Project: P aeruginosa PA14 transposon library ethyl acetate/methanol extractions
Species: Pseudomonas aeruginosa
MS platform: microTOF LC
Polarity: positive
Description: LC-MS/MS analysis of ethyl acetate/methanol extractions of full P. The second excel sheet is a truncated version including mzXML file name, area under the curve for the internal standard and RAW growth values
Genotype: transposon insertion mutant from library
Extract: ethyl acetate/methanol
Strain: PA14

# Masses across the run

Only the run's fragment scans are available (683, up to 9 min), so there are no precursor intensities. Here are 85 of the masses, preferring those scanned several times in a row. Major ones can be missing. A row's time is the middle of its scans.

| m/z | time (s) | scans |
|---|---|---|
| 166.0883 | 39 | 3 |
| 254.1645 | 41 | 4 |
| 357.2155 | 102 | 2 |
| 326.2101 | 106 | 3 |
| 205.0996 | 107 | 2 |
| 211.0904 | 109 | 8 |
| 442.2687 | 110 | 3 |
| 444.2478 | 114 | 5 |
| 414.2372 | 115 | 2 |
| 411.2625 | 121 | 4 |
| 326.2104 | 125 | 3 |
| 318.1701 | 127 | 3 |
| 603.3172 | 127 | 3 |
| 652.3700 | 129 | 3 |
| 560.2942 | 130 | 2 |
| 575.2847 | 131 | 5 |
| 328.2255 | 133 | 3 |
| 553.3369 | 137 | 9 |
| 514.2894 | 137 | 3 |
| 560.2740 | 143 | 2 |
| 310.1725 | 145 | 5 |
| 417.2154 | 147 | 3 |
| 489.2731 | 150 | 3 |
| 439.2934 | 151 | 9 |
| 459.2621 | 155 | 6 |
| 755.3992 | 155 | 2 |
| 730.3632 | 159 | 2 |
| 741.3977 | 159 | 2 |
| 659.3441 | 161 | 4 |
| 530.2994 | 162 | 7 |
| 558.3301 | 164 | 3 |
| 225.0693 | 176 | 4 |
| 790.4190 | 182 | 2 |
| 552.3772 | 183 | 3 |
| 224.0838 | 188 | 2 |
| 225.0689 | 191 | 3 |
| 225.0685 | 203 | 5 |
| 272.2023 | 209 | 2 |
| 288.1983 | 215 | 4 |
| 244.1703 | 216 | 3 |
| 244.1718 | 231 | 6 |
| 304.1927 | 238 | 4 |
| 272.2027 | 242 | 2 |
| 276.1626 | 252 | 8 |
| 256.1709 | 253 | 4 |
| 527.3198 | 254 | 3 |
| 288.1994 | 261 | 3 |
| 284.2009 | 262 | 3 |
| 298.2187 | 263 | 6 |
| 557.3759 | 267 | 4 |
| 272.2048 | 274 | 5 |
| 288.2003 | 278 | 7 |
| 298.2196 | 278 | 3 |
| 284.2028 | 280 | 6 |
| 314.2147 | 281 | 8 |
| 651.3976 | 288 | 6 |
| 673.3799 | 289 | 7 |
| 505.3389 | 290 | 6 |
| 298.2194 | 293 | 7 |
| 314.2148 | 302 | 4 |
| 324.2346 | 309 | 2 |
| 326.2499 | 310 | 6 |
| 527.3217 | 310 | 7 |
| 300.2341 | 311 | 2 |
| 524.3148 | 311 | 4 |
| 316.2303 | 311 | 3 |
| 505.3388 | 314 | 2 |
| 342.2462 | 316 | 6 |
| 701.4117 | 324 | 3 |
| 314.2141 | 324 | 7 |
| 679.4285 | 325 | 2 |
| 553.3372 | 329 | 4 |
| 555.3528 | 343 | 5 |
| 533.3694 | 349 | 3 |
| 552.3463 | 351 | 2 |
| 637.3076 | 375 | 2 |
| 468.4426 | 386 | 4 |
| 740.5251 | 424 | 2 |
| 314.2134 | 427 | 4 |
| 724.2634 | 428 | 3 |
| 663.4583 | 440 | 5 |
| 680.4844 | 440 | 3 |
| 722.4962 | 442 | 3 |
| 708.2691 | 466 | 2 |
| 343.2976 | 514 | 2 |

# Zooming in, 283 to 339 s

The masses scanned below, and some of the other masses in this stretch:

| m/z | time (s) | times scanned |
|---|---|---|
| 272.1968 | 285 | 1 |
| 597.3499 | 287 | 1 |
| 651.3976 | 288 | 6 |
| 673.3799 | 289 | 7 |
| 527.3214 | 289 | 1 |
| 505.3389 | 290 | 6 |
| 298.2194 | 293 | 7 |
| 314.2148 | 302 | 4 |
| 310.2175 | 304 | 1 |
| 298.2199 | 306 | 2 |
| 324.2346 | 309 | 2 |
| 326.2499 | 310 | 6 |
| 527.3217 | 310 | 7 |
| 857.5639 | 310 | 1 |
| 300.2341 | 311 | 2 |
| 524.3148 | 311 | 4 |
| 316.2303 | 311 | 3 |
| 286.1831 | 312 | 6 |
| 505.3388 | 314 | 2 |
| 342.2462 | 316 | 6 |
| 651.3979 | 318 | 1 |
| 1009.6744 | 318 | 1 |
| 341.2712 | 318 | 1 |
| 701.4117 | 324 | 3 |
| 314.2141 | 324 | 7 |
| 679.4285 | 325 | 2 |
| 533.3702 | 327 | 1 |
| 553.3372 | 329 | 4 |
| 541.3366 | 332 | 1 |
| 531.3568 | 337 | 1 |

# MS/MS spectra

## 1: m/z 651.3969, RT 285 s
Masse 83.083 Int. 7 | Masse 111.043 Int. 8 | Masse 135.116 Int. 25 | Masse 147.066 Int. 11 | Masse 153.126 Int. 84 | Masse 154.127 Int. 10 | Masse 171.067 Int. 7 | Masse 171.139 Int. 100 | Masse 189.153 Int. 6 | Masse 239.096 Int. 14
Tentatively Rha-Rha-C10-C10, CCCCCCCC(CC(=O)O)OC(=O)CC(CCCCCCC)OC1OC(C)C(O)C(O)C1OC1OC(C)C(O)C(O)C1O or a related isomer (C32H58O13, [M+H]+). Class: Fatty Acyls.
Assigned peaks: 111.043 C6H7O2+ | 135.116 C10H15+ | 147.066 C6H11O4+ | 153.126 C10H17O+ | 171.139 C10H19O2+

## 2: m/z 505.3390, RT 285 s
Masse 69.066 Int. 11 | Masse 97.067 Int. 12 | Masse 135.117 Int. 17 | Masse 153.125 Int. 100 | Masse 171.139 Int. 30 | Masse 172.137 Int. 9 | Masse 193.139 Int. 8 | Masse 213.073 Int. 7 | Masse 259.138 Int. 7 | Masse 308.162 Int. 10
Likely Rha-C10-C10, CCCCCCCC(CC(=O)O)OC(=O)CC(CCCCCCC)OC1OC(C)C(O)C(O)C1O or a close isomer (C26H48O9, [M+H]+). Class: Fatty Acyls.
Assigned peaks: 135.117 C10H15+ | 153.125 C10H17O+ | 171.139 C10H19O2+

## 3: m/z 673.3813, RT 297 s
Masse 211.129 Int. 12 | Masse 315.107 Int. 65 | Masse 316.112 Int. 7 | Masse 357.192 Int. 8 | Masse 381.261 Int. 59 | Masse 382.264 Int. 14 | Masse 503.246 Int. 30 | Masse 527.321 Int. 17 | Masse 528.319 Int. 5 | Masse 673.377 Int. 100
Appears at about the same time as scan 1, and together they fit one molecule, C32H58O13, as [M+H]+ there and [M+Na]+ here. Tentatively Rha-Rha-C10-C10, CCCCCCCC(CC(=O)O)OC(=O)CC(CCCCCCC)OC1OC(C)C(O)C(O)C1OC1OC(C)C(O)C(O)C1O or a related isomer (C32H58O13, [M+Na]+). Class: Fatty Acyls.
Assigned peaks: 211.129 C10H20NaO3+ | 673.377 C32H58NaO13+ (precursor)

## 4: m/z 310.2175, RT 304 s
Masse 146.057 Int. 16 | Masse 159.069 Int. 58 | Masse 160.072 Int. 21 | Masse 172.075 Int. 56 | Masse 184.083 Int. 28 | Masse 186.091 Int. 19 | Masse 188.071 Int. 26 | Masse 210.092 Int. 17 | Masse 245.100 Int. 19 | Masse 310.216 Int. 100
Tentative composition C21H28NO+.

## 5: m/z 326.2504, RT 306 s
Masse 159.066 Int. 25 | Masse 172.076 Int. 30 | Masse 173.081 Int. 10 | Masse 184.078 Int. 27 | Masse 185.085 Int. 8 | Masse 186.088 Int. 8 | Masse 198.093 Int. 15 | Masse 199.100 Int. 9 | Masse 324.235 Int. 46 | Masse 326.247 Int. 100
Ion C22H32NO+, likely [M+H]+ of C22H31NO; structure open.

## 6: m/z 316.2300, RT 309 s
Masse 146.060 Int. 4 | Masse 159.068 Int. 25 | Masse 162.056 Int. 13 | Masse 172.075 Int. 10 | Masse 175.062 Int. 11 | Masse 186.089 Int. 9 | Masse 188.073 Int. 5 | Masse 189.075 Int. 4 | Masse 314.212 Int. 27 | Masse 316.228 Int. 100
Ion C20H30NO2+, likely [M+H]+ of C20H29NO2; structure open. Class: Quinolines and derivatives.
Candidates for C20H29NO2 [M+H]+, with the chance of each: 1-hydroxy-2-undecylquinolin-4-one, CCCCCCCCCCCc1cc(=O)c2ccccc2n1O: 0.46 | 3-hydroxy-2-undecyl-1H-quinolin-4-one, CCCCCCCCCCCc1[nH]c2ccccc2c(=O)c1O: 0.06 | 2-decyl-1-hydroxy-3-methylquinolin-4-one, CCCCCCCCCCc1c(C)c(=O)c2ccccc2n1O: 0.04 | other: 0.44
Assigned peaks: 146.060 C9H8NO+ | 162.056 C9H8NO2+ | 172.075 C11H10NO+ | 186.089 C12H12NO+ | 188.073 C11H10NO2+ | 316.228 C20H30NO2+ (precursor)

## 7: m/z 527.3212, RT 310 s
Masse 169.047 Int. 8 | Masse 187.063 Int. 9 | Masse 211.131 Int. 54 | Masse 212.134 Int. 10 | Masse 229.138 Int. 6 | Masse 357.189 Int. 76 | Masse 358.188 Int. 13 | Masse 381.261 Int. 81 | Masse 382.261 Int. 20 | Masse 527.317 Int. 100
Likely Rha-C10-C10, CCCCCCCC(CC(=O)O)OC(=O)CC(CCCCCCC)OC1OC(C)C(O)C(O)C1O or a close isomer (C26H48O9, [M+Na]+). Class: Fatty Acyls.
Assigned peaks: 169.047 C6H10NaO4+ | 381.261 C20H38NaO5+ | 527.317 C26H48NaO9+ (precursor)

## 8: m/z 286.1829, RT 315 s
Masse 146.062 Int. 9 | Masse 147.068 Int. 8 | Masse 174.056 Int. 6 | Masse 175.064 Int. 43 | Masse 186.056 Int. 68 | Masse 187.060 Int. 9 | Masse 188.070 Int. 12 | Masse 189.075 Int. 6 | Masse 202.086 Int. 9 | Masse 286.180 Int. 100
Probably not a sample metabolite as such: calcium adduct ion, CaC15H29NNa+.

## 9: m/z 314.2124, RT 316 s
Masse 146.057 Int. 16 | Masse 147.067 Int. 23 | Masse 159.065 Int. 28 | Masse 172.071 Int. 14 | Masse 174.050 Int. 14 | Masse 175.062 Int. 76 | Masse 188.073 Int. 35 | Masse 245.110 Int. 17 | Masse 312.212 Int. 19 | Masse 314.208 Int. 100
Ion C20H28NO2+, likely [M+H]+ of C20H27NO2; structure open.

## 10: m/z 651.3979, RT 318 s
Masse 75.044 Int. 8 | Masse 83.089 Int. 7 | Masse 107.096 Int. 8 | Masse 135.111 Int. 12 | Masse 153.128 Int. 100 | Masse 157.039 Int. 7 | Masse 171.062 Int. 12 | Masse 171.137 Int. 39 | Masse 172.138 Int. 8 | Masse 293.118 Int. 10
Tentative composition C32H59O13+. This scan alone may not settle the call.
Candidates for C32H58O13 [M+H]+, with the chance of each: CCCCCCCC(CC(=O)O)OC(=O)CC(CCCCCCC)OC1OC(C)C(O)C(OC2OC(C)C(O)C(O)C2O)C1O: 0.24 | Rha-Rha-C10-C10, CCCCCCCC(CC(=O)O)OC(=O)CC(CCCCCCC)OC1OC(C)C(O)C(O)C1OC1OC(C)C(O)C(O)C1O: 0.20 | other: 0.56
Assigned peaks: 75.044 C3H7O2+ | 153.128 C10H17O+ | 171.137 C10H19O2+ | 293.118 C19H17O3+

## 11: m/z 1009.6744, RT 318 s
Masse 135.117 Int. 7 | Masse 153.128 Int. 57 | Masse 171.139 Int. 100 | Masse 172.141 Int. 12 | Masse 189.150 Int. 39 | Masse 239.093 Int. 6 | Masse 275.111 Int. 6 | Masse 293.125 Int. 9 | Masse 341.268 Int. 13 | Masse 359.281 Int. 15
Tentatively Rha-C10-C10, CCCCCCCC(CC(=O)O)OC(=O)CC(CCCCCCC)OC1OC(C)C(O)C(O)C1O or a related isomer (C26H48O9, [2M+H]+). Class: Fatty Acyls. Another ion of the same compound would help confirm this.
Assigned peaks: 135.117 C10H15+ | 153.128 C10H17O+ | 171.139 C10H19O2+ | 189.150 C10H21O3+ | 239.093 C12H15O5+ | 275.111 C12H19O7+ | 293.125 C12H21O8+ | 341.268 C20H37O4+ | 359.281 C20H39O5+

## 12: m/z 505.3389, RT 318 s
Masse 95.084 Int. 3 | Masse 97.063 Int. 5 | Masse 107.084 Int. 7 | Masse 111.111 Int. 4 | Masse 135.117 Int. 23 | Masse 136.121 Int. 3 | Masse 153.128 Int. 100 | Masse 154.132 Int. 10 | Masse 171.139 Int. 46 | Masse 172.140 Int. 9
Appears at about the same time as scan 7, and together they fit one molecule, C26H48O9, as [M+Na]+ there and [M+H]+ here. Likely Rha-C10-C10, CCCCCCCC(CC(=O)O)OC(=O)CC(CCCCCCC)OC1OC(C)C(O)C(O)C1O or a close isomer (C26H48O9, [M+H]+). Class: Fatty Acyls.
Assigned peaks: 97.063 C6H9O+ | 107.084 C8H11+ | 135.117 C10H15+ | 153.128 C10H17O+ | 171.139 C10H19O2+

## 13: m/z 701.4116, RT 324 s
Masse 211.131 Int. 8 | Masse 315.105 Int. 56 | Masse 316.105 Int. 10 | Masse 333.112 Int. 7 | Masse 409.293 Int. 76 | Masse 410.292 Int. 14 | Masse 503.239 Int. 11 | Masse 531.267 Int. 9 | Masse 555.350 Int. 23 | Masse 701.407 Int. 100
Ion C34H62NaO13+, likely [M+Na]+ of C34H62O13; structure open. Class: Fatty Acyls.
Assigned peaks: 555.350 C28H52NaO9+ | 701.407 C34H62NaO13+ (precursor)

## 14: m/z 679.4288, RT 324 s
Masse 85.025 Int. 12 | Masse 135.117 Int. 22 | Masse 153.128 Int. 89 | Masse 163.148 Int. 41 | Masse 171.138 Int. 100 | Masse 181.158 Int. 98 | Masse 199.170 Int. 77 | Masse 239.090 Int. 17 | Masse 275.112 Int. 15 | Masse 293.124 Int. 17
Elutes with scan 13, and together they fit one molecule, C34H62O13, as [M+Na]+ there and [M+H]+ here. Tentatively CCCCCCCCCC(CC(=O)OC(CCCCCCC)CC(=O)O)OC1OC(C)C(O)C(O)C1OC1OC(C)C(O)C(O)C1O or a related isomer (C34H62O13, [M+H]+). Class: Fatty Acyls.
Candidates for C34H62O13 [M+H]+, with the chance of each: CCCCCCCCCC(CC(=O)OC(CCCCCCC)CC(=O)O)OC1OC(C)C(O)C(O)C1OC1OC(C)C(O)C(O)C1O: 0.18 | CCCCCCCCCC(CC(=O)O)OC(=O)CC(CCCCCCC)OC1OC(C)C(O)C(O)C1OC1OC(C)C(O)C(O)C1O: 0.14 | other: 0.68
Assigned peaks: 135.117 C10H15+ | 153.128 C10H17O+ | 163.148 C12H19+ | 171.138 C10H19O2+ | 181.158 C12H21O+ | 199.170 C12H23O2+ | 239.090 C12H15O5+ | 275.112 C12H19O7+ | 293.124 C12H21O8+

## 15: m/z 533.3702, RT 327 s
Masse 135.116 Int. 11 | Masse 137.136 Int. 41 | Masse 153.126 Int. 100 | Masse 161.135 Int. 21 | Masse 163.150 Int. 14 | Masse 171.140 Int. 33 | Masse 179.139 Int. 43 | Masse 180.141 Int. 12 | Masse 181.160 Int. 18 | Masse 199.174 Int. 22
Tentative composition C28H53O9+. This scan alone may not settle the call. Much of the strong signal is not assigned to this ion.

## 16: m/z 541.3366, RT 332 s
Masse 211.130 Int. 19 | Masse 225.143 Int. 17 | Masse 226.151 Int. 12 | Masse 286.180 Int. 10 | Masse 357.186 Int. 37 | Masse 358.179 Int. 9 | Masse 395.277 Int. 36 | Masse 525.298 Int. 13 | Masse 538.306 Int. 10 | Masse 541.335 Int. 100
Tentative composition C27H50NaO9+. This scan alone may not settle the call.
Assigned peaks: 357.186 C16H30NaO7+ | 395.277 C21H40NaO5+ | 525.298 C26H46NaO9+ loss of CH4 | 541.335 C27H50NaO9+ (precursor)

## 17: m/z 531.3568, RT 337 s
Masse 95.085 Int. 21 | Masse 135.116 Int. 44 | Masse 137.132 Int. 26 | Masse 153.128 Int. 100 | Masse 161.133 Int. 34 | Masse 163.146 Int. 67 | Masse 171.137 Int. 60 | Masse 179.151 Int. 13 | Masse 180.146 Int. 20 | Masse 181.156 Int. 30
Tentative composition C28H51O9+. This scan alone may not settle the call.
Candidates for C28H50O9 [M+H]+, with the chance of each: CCCCC=CCCCC(CC(=O)OC(CCCCCCC)CC(=O)O)OC1OC(C)C(O)C(O)C1O: 0.22 | CCCCCCC=CCC(CC(=O)OC(CCCCCCC)CC(=O)O)OC1OC(C)C(O)C(O)C1O: 0.20 | other: 0.58
Assigned peaks: 95.085 C7H11+ | 135.116 C10H15+ | 137.132 C10H17+ | 153.128 C10H17O+ | 161.133 C12H17+ | 171.137 C10H19O2+

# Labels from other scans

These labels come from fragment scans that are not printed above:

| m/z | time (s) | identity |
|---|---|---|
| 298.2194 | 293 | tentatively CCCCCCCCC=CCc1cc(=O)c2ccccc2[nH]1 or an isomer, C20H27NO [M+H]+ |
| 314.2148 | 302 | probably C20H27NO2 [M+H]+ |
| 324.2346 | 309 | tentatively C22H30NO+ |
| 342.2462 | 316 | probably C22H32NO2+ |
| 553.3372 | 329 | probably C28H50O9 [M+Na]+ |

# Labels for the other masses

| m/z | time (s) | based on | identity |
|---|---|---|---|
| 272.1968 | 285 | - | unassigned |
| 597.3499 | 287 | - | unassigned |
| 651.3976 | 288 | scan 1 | tentatively Rha-Rha-C10-C10 or an isomer, C32H58O13 [M+H]+ |
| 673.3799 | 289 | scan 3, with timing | probably [M+Na]+ of the molecule that gives 651.3976 (tentatively Rha-Rha-C10-C10 or an isomer) |
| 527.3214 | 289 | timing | probably [M+Na]+ of the molecule that gives 505.3389 (likely Rha-C10-C10 or an isomer) |
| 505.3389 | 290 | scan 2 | likely Rha-C10-C10 or an isomer, C26H48O9 [M+H]+ |
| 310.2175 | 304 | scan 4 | tentatively C21H28NO+ |
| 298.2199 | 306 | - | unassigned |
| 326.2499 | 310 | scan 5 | probably C22H31NO [M+H]+ |
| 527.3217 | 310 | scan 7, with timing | probably [M+Na]+ of the molecule that gives 505.3388 (likely Rha-C10-C10 or an isomer) |
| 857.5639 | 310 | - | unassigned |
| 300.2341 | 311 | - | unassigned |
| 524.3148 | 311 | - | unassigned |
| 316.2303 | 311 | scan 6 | probably C20H29NO2 [M+H]+ |
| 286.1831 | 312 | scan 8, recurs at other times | probably a calcium adduct ion (perhaps background, or a peak's tail) |
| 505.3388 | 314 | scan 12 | likely Rha-C10-C10 or an isomer, C26H48O9 [M+H]+ |
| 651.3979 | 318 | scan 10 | tentatively C32H59O13+ |
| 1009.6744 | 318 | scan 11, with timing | probably [2M+H]+ of the molecule that gives 505.3388 (likely Rha-C10-C10 or an isomer) |
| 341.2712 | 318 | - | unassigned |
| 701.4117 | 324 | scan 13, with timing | probably [M+Na]+ of the molecule that gives 679.4285 (C34H62O13) |
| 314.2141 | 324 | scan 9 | probably C20H27NO2 [M+H]+ |
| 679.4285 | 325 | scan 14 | tentatively CCCCCCCCCC(CC(=O)OC(CCCCCCC)CC(=O)O)OC1OC(C)C(O)C(O)C1OC1OC(C)C(O)C(O)C1O or an isomer, C34H62O13 [M+H]+ |
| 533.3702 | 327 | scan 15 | tentatively C28H53O9+ (the spectrum may be mixed) |
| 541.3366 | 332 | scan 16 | tentatively C27H50NaO9+ |
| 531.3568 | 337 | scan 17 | tentatively C28H51O9+ |

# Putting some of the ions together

- At 288 s, 2 masses probably come from one molecule, tentatively Rha-Rha-C10-C10 or an isomer (C32H58O13): 651.3976 [M+H]+ and 673.3799 [M+Na]+.
- At 290 s, 2 masses probably come from one molecule, likely Rha-C10-C10 or an isomer (C26H48O9): 505.3389 [M+H]+ and 527.3214 [M+Na]+.
- At 314 s, 3 masses probably come from one molecule, likely Rha-C10-C10 or an isomer (C26H48O9): 505.3388 [M+H]+, 527.3217 [M+Na]+ and 1009.6744 [2M+H]+.
- At 325 s, 2 masses probably come from one molecule, tentatively CCCCCCCCCC(CC(=O)OC(CCCCCCC)CC(=O)O)OC1OC(C)C(O)C(O)C1OC1OC(C)C(O)C(O)C1O or an isomer (C34H62O13): 679.4285 [M+H]+ and 701.4117 [M+Na]+.